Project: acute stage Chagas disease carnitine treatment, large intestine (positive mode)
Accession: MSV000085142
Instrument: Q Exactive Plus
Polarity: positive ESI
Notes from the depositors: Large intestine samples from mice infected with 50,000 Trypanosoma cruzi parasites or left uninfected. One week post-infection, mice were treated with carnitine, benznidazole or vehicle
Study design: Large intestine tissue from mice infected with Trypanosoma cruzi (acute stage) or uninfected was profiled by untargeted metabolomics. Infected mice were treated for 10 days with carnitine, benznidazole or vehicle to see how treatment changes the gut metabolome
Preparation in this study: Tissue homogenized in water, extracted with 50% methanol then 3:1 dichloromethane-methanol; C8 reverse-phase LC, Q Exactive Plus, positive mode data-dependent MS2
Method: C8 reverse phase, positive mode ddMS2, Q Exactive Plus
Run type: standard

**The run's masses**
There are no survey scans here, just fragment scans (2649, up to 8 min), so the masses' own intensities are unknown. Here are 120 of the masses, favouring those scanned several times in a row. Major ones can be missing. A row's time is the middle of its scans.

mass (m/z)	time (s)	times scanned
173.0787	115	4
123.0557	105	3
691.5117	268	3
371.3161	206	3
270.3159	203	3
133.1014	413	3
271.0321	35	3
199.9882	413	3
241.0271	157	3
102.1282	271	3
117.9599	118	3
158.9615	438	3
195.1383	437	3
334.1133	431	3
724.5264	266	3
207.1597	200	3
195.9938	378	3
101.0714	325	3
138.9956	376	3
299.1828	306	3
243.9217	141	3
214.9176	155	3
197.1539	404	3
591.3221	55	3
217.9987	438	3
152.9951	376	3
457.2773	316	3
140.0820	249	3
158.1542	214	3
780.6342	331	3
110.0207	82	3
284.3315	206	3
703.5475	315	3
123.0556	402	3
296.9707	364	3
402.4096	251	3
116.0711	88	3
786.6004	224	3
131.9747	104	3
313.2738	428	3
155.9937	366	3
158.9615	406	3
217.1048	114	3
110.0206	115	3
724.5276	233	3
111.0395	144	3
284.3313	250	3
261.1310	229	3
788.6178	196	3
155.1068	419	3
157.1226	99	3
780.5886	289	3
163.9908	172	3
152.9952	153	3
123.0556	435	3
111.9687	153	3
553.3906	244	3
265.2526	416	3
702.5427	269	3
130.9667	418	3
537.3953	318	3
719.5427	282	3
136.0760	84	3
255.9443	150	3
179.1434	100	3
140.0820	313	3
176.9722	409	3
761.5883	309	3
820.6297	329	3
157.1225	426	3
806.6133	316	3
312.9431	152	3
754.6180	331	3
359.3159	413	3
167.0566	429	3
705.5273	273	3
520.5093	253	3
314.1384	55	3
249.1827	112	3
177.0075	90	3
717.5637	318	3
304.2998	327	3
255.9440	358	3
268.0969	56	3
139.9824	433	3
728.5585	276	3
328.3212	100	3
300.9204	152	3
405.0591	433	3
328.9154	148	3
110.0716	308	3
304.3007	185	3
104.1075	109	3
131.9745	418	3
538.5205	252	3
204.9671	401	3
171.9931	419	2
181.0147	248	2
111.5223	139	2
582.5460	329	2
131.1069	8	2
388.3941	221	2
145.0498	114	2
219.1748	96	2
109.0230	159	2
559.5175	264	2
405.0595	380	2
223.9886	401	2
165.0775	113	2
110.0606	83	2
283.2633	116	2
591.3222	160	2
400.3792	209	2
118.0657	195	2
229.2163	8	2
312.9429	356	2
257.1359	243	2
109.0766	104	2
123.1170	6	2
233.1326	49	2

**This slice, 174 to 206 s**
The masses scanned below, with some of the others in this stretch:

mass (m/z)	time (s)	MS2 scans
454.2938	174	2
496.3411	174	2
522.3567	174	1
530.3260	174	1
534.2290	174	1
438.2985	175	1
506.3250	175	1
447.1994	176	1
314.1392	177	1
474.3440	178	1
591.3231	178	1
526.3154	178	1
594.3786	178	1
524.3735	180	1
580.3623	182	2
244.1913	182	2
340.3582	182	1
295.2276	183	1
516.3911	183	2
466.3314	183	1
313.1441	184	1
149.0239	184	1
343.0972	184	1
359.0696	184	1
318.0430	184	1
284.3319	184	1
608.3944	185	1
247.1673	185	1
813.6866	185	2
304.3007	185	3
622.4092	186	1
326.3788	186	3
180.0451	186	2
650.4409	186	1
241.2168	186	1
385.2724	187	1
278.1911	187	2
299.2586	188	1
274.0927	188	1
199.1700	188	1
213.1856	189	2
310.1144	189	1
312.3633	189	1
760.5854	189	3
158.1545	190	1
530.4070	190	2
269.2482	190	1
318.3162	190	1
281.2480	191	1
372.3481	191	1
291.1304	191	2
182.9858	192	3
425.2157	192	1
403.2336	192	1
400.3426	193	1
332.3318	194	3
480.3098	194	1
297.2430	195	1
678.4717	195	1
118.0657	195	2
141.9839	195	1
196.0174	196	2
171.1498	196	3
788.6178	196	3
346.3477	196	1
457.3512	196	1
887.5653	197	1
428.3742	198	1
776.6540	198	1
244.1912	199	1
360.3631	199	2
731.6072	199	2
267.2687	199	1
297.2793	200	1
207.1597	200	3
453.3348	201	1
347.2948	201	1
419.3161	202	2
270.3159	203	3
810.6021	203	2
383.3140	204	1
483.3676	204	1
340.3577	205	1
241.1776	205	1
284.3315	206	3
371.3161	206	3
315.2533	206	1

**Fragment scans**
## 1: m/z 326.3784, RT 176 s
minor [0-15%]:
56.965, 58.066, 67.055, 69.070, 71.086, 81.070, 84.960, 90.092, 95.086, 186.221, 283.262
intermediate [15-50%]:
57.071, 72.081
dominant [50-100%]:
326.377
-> Likely Didecyl-dimethylammonium, CCCCCCCCCC[N+](C)(C)CCCCCCCCCC or a close isomer (C22H48N, [M]+). A better scan would help confirm this. (p = 0.78).
Fragment ions: 326.377 C22H48N+ precursor; 186.221 C12H28N+ (C10H20 lost); 72.081 C4H10N+; 71.086 C5H11+; 69.070 C5H9+; 58.066 C3H8N+; 57.071 C4H9+

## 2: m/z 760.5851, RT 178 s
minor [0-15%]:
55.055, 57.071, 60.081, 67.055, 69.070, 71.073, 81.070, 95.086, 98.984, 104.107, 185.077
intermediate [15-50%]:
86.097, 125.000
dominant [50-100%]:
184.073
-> Lipid: PC 34:1 (C42H82NO8P, [M+H]+).
Fragment ions: 184.073 C5H15NO4P+; 125.000 C2H6O4P+; 86.097 C5H12N+; 60.081 C3H10N+

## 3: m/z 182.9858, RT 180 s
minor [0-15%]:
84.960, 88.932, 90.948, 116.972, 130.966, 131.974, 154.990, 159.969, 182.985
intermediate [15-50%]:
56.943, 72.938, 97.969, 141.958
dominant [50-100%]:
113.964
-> Reads as inorganic or metal-containing ion. (p = 0.80)

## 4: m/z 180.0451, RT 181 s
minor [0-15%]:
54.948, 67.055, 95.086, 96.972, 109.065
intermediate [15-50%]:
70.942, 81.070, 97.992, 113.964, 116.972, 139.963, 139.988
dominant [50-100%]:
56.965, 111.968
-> Reads as inorganic or metal-containing ion. A better scan would help confirm this. (p = 0.78)

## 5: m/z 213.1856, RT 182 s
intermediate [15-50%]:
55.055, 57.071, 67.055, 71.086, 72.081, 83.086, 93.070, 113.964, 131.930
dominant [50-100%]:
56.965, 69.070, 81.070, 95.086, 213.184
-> Low-mass fragments fit 95.086 C7H11+, 83.086 C6H11+, 81.070 C6H9+, 71.086 C5H11+, 69.070 C5H9+, 67.055 C5H7+, 57.071 C4H9+, 55.055 C4H7+. No formula scored well. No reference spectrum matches.

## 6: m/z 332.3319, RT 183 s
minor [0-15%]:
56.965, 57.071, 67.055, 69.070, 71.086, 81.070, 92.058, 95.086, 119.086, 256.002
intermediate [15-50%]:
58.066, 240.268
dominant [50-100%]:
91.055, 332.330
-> Likely Benzyl-dimethyl-tetradecylammonium, CCCCCCCCCCCCCC[N+](C)(C)Cc1ccccc1 or a close isomer (C23H42N, [M]+). (p = 0.83).
Fragment ions: 332.330 C23H42N+ precursor; 240.268 C16H34N+ (C7H8 lost); 119.086 C9H11+; 95.086 C7H11+; 91.055 C7H7+; 81.070 C6H9+; 71.086 C5H11+; 69.070 C5H9+; 67.055 C5H7+; 58.066 C3H8N+; 57.071 C4H9+

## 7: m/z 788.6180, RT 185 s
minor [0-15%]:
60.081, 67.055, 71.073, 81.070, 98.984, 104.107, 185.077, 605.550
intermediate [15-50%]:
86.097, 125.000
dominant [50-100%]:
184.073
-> [M+H]+ of PC 36:1, C44H86NO8P (rule-based lipid annotation).
Fragment ions: 184.073 C5H15NO4P+; 125.000 C2H6O4P+; 86.097 C5H12N+; 60.081 C3H10N+

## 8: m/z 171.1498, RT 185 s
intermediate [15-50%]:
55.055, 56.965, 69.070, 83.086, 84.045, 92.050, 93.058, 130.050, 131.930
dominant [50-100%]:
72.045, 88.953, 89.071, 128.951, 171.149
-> Ion C9H19N2O+, likely [M+H]+ of C9H18N2O; structure open. A better scan would help confirm this. (p = 0.73).
Fragment ions: 171.149 C9H19N2O+ precursor; 93.058 C6H7N+•; 92.050 C6H6N+; 89.071 C3H9N2O+ (C6H10 lost); 84.045 C4H6NO+ (C5H13N lost); 83.086 C6H11+ (C3H8N2O lost); 72.045 C3H6NO+ (C6H13N lost); 69.070 C5H9+ (C4H10N2O lost); 55.055 C4H7+ (C5H12N2O lost)

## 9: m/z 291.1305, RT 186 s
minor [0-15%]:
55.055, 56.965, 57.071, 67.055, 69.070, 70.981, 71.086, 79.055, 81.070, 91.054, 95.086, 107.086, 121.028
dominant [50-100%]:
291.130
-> Low-mass fragments fit 107.086 C8H11+, 95.086 C7H11+, 91.054 C7H7+, 81.070 C6H9+, 79.055 C6H7+, 71.086 C5H11+, 69.070 C5H9+, 67.055 C5H7+, 57.071 C4H9+, 55.055 C4H7+. Often a marker: 91.054 (benzyl or tropylium); isomers are possible. No formula scored well. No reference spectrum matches.

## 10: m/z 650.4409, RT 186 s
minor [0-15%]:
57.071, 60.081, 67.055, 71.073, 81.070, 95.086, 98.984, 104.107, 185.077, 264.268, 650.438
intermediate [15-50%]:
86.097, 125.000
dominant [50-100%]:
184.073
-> A weak lead: PC 25:1;O, C33H65NO9P, [M]+. (p = 0.69).
Fragment ions: 650.438 C33H65NO9P+ precursor; 184.073 C5H15NO4P+; 125.000 C2H6O4P+; 86.097 C5H12N+; 81.070 C6H9+; 67.055 C5H7+; 60.081 C3H10N+

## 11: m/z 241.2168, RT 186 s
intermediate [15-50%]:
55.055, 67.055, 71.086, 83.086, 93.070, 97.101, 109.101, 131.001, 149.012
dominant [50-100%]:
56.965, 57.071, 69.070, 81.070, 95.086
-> Low-mass fragments fit 109.101 C8H13+, 97.101 C7H13+, 95.086 C7H11+, 83.086 C6H11+, 81.070 C6H9+, 71.086 C5H11+, 69.070 C5H9+, 67.055 C5H7+, 57.071 C4H9+, 55.055 C4H7+. No formula scored well. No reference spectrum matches.

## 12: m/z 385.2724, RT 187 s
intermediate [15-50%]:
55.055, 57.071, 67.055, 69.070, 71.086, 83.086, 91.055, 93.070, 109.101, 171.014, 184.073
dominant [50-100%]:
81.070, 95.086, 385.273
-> Low-mass fragments fit 109.101 C8H13+, 95.086 C7H11+, 93.070 C7H9+, 91.055 C7H7+, 83.086 C6H11+, 81.070 C6H9+, 71.086 C5H11+, 69.070 C5H9+, 67.055 C5H7+, 57.071 C4H9+, 55.055 C4H7+. Often a marker: 91.055 (benzyl or tropylium); isomers are possible. No formula scored well. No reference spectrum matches.

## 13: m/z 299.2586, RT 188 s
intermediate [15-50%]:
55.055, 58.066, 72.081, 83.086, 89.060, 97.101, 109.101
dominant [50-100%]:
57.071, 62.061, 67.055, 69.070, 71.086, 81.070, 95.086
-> Composition C18H35O3+; not identified further. (p = 1.00).
Fragment ions: 109.101 C8H13+ (C10H22O3 lost); 97.101 C7H13+; 95.086 C7H11+; 83.086 C6H11+; 81.070 C6H9+; 71.086 C5H11+; 69.070 C5H9+; 67.055 C5H7+; 57.071 C4H9+; 55.055 C4H7+

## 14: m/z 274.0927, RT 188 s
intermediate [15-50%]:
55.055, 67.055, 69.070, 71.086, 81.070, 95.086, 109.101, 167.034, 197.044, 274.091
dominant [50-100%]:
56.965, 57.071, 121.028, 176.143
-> Composition C11H16NO7+; not identified further. Possibly formed in the source. (p = 0.94).
Fragment ions: 274.091 C11H16NO7+ precursor; 197.044 C9H9O5+ (C2H7NO2 lost); 167.034 C8H7O4+ (C3H9NO3 lost); 121.028 C7H5O2+ (C4H11NO5 lost); 109.101 C8H13+ (C3H3NO7 lost); 95.086 C7H11+ (C4H5NO7 lost); 81.070 C6H9+ (C5H7NO7 lost); 71.086 C5H11+; 69.070 C5H9+; 67.055 C5H7+; 57.071 C4H9+; 55.055 C4H7+

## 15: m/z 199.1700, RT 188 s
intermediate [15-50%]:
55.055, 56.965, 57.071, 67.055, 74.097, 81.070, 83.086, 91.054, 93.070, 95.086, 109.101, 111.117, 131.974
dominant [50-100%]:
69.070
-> Level 4: C12H23O2+.
Fragment ions: 111.117 C8H15+ (C4H8O2 lost); 109.101 C8H13+ (C4H10O2 lost); 95.086 C7H11+ (C5H12O2 lost); 93.070 C7H9+; 91.054 C7H7+; 83.086 C6H11+ (C6H12O2 lost); 81.070 C6H9+ (C6H14O2 lost); 69.070 C5H9+ (C7H14O2 lost); 67.055 C5H7+ (C7H16O2 lost); 57.071 C4H9+ (C8H14O2 lost); 55.055 C4H7+ (C8H16O2 lost)

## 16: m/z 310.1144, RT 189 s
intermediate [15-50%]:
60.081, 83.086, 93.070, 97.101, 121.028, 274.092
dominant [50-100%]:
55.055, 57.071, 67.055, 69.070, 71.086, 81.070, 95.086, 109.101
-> Ion C11H20NO9+, likely [M+H]+ of C11H19NO9; structure open. (p = 0.92).
Fragment ions: 274.092 C11H16NO7+ (2 H2O lost); 121.028 C7H5O2+; 109.101 C8H13+; 97.101 C7H13+; 95.086 C7H11+; 93.070 C7H9+; 83.086 C6H11+; 81.070 C6H9+; 71.086 C5H11+; 69.070 C5H9+; 67.055 C5H7+; 60.081 C3H10N+; 57.071 C4H9+; 55.055 C4H7+

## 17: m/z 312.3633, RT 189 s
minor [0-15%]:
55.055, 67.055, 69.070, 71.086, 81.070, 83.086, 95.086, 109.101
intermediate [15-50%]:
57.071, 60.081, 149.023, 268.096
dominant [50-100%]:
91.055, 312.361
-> Low-mass fragments fit 109.101 C8H13+, 95.086 C7H11+, 91.055 C7H7+, 83.086 C6H11+, 81.070 C6H9+, 71.086 C5H11+, 69.070 C5H9+, 67.055 C5H7+, 60.081 C3H10N+, 57.071 C4H9+, 55.055 C4H7+. Often a marker: 91.055 (benzyl or tropylium); isomers are possible. No formula scored well. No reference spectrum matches.

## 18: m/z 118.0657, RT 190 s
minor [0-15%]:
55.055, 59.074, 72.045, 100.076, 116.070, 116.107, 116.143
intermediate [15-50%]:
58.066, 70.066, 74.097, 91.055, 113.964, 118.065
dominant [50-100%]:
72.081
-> Composition C8H8N+; not identified further. Some main peaks are unassigned, so the spectrum may be mixed.

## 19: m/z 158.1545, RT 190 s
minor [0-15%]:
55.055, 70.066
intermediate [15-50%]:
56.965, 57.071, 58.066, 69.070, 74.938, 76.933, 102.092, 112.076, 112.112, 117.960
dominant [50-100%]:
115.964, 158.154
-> Best ion formula, uncertain: C9H20NO+.

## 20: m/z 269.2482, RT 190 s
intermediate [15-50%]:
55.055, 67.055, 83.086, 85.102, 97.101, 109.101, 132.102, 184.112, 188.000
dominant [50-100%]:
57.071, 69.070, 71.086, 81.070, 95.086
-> Low-mass fragments fit 109.101 C8H13+, 97.101 C7H13+, 95.086 C7H11+, 85.102 C6H13+, 83.086 C6H11+, 81.070 C6H9+, 71.086 C5H11+, 69.070 C5H9+, 67.055 C5H7+, 57.071 C4H9+, 55.055 C4H7+. No formula scored well. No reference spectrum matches.

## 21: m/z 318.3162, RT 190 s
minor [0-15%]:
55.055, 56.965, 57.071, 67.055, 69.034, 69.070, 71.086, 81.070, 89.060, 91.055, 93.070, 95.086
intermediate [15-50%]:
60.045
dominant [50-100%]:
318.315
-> Low-mass fragments fit 95.086 C7H11+, 93.070 C7H9+, 91.055 C7H7+, 89.060 C4H9O2+, 81.070 C6H9+, 71.086 C5H11+, 69.070 C5H9+, 69.034 C4H5O+, 67.055 C5H7+, 60.045 C2H6NO+, 57.071 C4H9+, 55.055 C4H7+. Often a marker: 91.055 (benzyl or tropylium), 89.060 (polyethylene glycol unit); isomers are possible. No formula scored well. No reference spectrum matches.

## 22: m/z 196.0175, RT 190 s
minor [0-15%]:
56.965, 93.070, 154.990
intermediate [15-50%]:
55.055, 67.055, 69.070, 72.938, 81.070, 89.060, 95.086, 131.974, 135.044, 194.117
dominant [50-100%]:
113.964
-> Probably not a sample metabolite as such: iron adduct ion, FeC6H10N3O+. (p = 0.94)

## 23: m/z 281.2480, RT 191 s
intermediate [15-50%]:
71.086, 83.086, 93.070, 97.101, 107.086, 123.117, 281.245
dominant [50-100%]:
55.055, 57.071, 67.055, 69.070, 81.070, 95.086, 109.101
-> C18H32O2, [M+H]+: FA 18:2 or an isomer (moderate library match).
Fragment ions: 281.245 C18H33O2+ precursor; 123.117 C9H15+ (C9H18O2 lost); 109.101 C8H13+ (C10H20O2 lost); 107.086 C8H11+ (C10H22O2 lost); 97.101 C7H13+ (C11H20O2 lost); 95.086 C7H11+ (C11H22O2 lost); 93.070 C7H9+ (C11H24O2 lost); 83.086 C6H11+ (C12H22O2 lost); 81.070 C6H9+; 71.086 C5H11+; 69.070 C5H9+; 67.055 C5H7+; 57.071 C4H9+; 55.055 C4H7+

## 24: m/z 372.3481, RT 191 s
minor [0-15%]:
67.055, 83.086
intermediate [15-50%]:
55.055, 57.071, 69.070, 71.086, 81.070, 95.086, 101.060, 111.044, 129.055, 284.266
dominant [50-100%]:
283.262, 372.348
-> Best ion formula, uncertain: C22H46NO3+. (p = 0.57).
Fragment ions: 372.348 C22H46NO3+ precursor; 283.262 C18H35O2+ (C4H11NO lost); 129.055 C6H9O3+; 111.044 C6H7O2+; 101.060 C5H9O2+; 95.086 C7H11+; 83.086 C6H11+; 81.070 C6H9+; 71.086 C5H11+; 69.070 C5H9+; 67.055 C5H7+; 57.071 C4H9+; 55.055 C4H7+

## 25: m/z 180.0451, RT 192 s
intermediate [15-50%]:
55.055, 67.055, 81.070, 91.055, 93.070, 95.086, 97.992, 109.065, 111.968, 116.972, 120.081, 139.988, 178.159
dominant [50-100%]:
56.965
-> No formula scored well. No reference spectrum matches.

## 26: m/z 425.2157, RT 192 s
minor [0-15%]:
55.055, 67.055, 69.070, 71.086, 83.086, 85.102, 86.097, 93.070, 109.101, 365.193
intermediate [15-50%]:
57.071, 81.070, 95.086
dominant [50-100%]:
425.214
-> Low-mass fragments fit 109.101 C8H13+, 95.086 C7H11+, 93.070 C7H9+, 86.097 C5H12N+, 85.102 C6H13+, 83.086 C6H11+, 81.070 C6H9+, 71.086 C5H11+, 69.070 C5H9+, 67.055 C5H7+, 57.071 C4H9+, 55.055 C4H7+. No formula scored well. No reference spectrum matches.

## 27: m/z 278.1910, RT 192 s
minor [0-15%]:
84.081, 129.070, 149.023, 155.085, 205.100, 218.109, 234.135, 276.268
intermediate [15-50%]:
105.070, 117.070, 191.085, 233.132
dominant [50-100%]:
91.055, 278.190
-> Composition C20H24N+; not identified further. (p = 1.00).
Fragment ions: 278.190 C20H24N+ precursor; 233.132 C18H17+ (C2H7N lost); 218.109 C17H14+•; 191.085 C15H11+ (C5H13N lost); 155.085 C12H11+ (C8H13N lost); 129.070 C10H9+ (C10H15N lost); 117.070 C9H9+ (C11H15N lost); 105.070 C8H9+ (C12H15N lost); 91.055 C7H7+ (C13H17N lost); 84.081 C5H10N+ (C15H14 lost)

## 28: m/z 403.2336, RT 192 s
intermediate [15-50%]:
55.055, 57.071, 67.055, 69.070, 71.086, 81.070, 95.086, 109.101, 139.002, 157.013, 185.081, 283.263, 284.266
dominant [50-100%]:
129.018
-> Best ion formula, uncertain: C20H35O8+. (p = 0.57).
Fragment ions: 185.081 C9H13O4+; 157.013 C6H5O5+; 129.018 C5H5O4+; 109.101 C8H13+; 95.086 C7H11+; 81.070 C6H9+; 71.086 C5H11+; 69.070 C5H9+; 67.055 C5H7+; 57.071 C4H9+; 55.055 C4H7+

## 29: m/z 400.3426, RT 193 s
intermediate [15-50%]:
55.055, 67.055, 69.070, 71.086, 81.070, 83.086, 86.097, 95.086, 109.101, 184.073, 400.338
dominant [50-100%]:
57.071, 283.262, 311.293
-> Low-mass fragments fit 109.101 C8H13+, 95.086 C7H11+, 86.097 C5H12N+, 83.086 C6H11+, 81.070 C6H9+, 71.086 C5H11+, 69.070 C5H9+, 67.055 C5H7+, 57.071 C4H9+, 55.055 C4H7+. No formula scored well. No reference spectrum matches.

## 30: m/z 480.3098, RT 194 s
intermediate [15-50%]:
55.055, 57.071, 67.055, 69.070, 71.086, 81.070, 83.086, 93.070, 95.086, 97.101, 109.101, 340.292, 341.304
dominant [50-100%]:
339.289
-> Level 3: LPE 18:1 | C23H46NO7P | [M+H]+.
Fragment ions: 341.304 C21H41O3+ (C2H6NO4P lost); 339.289 C21H39O3+ (C2H8NO4P lost); 109.101 C8H13+; 97.101 C7H13+; 95.086 C7H11+; 93.070 C7H9+; 83.086 C6H11+; 81.070 C6H9+; 71.086 C5H11+; 69.070 C5H9+; 67.055 C5H7+; 57.071 C4H9+; 55.055 C4H7+

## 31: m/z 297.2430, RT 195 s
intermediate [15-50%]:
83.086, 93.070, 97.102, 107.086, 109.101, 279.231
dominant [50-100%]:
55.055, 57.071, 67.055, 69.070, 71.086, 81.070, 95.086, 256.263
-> Composition C18H33O3+; not identified further. (p = 1.00).
Fragment ions: 279.231 C18H31O2+ (H2O lost); 109.101 C8H13+ (C10H20O3 lost); 107.086 C8H11+ (C10H22O3 lost); 97.102 C7H13+; 95.086 C7H11+; 93.070 C7H9+; 83.086 C6H11+; 81.070 C6H9+; 71.086 C5H11+; 69.070 C5H9+; 67.055 C5H7+; 57.071 C4H9+; 55.055 C4H7+

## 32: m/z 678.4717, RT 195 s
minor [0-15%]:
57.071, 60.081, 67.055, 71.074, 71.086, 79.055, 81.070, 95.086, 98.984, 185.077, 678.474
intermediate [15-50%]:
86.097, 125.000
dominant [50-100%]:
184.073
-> Composition C35H69NO9P+; not identified further. (p = 0.98).
Fragment ions: 678.474 C35H69NO9P+ precursor; 184.073 C5H15NO4P+; 125.000 C2H6O4P+; 86.097 C5H12N+; 67.055 C5H7+; 60.081 C3H10N+

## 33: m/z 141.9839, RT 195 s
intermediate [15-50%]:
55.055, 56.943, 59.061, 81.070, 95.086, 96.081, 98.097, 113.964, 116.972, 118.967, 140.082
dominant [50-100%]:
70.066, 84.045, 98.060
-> No formula scored well. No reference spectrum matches.

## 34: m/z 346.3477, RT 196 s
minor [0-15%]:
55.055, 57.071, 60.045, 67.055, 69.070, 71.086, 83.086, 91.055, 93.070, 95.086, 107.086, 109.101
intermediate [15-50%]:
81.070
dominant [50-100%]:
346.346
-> Formula candidates: C24H44N+ 0.51. Under C24H44N+: assigned product ions: 109.101 C8H13+, 107.086 C8H11+, 95.086 C7H11+, 93.070 C7H9+, 91.055 C7H7+, 83.086 C6H11+, 81.070 C6H9+, 71.086 C5H11+, 69.070 C5H9+, 67.055 C5H7+, 57.071 C4H9+, 55.055 C4H7+. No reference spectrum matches.

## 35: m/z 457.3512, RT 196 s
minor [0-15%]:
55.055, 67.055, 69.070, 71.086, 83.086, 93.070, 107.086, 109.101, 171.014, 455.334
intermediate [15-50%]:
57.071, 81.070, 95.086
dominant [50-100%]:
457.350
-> Low-mass fragments fit 109.101 C8H13+, 107.086 C8H11+, 95.086 C7H11+, 93.070 C7H9+, 83.086 C6H11+, 81.070 C6H9+, 71.086 C5H11+, 69.070 C5H9+, 67.055 C5H7+, 57.071 C4H9+, 55.055 C4H7+. No formula scored well. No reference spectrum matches.

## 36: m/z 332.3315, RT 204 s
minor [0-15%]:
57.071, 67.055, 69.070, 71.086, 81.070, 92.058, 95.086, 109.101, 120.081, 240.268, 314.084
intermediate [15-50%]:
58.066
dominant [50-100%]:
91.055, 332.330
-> Benzyl-dimethyl-tetradecylammonium, CCCCCCCCCCCCCC[N+](C)(C)Cc1ccccc1 or a close isomer (C23H42N, [M]+). (p = 0.92).
Fragment ions: 332.330 C23H42N+ precursor; 240.268 C16H34N+ (C7H8 lost); 120.081 C8H10N+; 95.086 C7H11+; 91.055 C7H7+; 81.070 C6H9+; 71.086 C5H11+; 58.066 C3H8N+; 57.071 C4H9+

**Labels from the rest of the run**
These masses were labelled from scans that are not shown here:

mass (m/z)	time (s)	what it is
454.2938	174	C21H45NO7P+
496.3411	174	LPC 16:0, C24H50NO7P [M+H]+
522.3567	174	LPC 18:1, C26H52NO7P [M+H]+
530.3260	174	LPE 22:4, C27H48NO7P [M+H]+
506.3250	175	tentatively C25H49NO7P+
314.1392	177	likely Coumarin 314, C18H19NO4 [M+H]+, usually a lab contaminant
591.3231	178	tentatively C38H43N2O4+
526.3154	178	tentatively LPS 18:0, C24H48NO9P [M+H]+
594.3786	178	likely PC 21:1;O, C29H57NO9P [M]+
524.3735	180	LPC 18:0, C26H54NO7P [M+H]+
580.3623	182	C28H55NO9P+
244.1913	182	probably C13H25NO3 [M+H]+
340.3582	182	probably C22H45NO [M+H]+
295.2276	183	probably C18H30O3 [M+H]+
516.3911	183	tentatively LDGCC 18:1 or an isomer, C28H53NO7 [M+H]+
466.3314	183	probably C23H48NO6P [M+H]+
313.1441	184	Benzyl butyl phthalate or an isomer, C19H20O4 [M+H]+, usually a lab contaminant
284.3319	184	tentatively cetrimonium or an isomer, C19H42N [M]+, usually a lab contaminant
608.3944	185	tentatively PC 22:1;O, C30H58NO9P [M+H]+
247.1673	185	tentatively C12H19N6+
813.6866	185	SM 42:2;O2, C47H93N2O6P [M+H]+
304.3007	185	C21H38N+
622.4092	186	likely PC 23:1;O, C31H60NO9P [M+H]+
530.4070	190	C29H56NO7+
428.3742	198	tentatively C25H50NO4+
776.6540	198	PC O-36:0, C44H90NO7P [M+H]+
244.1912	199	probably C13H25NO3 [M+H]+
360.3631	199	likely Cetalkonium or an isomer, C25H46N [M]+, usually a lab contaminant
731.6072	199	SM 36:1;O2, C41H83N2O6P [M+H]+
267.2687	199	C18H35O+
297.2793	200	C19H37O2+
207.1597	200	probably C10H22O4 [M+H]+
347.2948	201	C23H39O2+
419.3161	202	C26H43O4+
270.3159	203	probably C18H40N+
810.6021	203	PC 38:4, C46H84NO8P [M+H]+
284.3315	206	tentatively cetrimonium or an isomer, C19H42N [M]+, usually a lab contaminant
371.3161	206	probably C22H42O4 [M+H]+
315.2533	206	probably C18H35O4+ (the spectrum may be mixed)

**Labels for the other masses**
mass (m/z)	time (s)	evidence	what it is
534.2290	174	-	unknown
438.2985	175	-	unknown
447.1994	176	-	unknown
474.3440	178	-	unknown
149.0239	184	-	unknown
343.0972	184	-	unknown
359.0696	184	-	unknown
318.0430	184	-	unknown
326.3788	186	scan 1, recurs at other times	likely Didecyl-dimethylammonium or an isomer, C22H48N [M]+, usually a lab contaminant (perhaps background, or a peak's tail)
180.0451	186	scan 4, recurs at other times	probably an inorganic or metal-containing ion (perhaps background, or a peak's tail)
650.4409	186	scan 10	tentatively PC 25:1;O, C33H65NO9P [M]+
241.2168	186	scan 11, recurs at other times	unknown (perhaps background, or a peak's tail)
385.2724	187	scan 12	unknown
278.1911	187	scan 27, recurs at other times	C20H24N+ (perhaps background, or a peak's tail)
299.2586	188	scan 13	C18H35O3+
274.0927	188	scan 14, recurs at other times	probably C11H16NO7+ (perhaps background, or a peak's tail)
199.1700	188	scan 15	C12H23O2+
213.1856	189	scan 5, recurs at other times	unknown (perhaps background, or a peak's tail)
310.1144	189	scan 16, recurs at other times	probably C11H19NO9 [M+H]+ (perhaps background, or a peak's tail)
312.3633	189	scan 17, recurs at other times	unknown (perhaps background, or a peak's tail)
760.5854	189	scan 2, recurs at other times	PC 34:1, C42H82NO8P [M+H]+ (perhaps background, or a peak's tail)
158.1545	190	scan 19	tentatively C9H20NO+
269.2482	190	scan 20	unknown
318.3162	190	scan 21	unknown
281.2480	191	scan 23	tentatively FA 18:2 or an isomer, C18H32O2 [M+H]+
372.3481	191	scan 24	tentatively C22H46NO3+
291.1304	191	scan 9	unknown
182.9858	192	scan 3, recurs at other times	probably an inorganic or metal-containing ion (perhaps background, or a peak's tail)
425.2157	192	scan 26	unknown
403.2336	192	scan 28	tentatively C20H35O8+
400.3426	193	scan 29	unknown
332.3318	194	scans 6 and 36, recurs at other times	likely Benzyl-dimethyl-tetradecylammonium or an isomer, C23H42N [M]+, usually a lab contaminant (perhaps background, or a peak's tail)
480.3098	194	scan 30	LPE 18:1, C23H46NO7P [M+H]+
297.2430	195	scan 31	C18H33O3+
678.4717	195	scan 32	C35H69NO9P+
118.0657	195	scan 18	probably C8H8N+ (the spectrum may be mixed)
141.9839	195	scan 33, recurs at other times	unknown (perhaps background, or a peak's tail)
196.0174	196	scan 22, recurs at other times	probably an iron adduct ion (perhaps background, or a peak's tail)
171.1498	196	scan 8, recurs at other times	probably C9H18N2O [M+H]+ (perhaps background, or a peak's tail)
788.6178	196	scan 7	PC 36:1, C44H86NO8P [M+H]+
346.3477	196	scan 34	unknown
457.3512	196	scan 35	unknown
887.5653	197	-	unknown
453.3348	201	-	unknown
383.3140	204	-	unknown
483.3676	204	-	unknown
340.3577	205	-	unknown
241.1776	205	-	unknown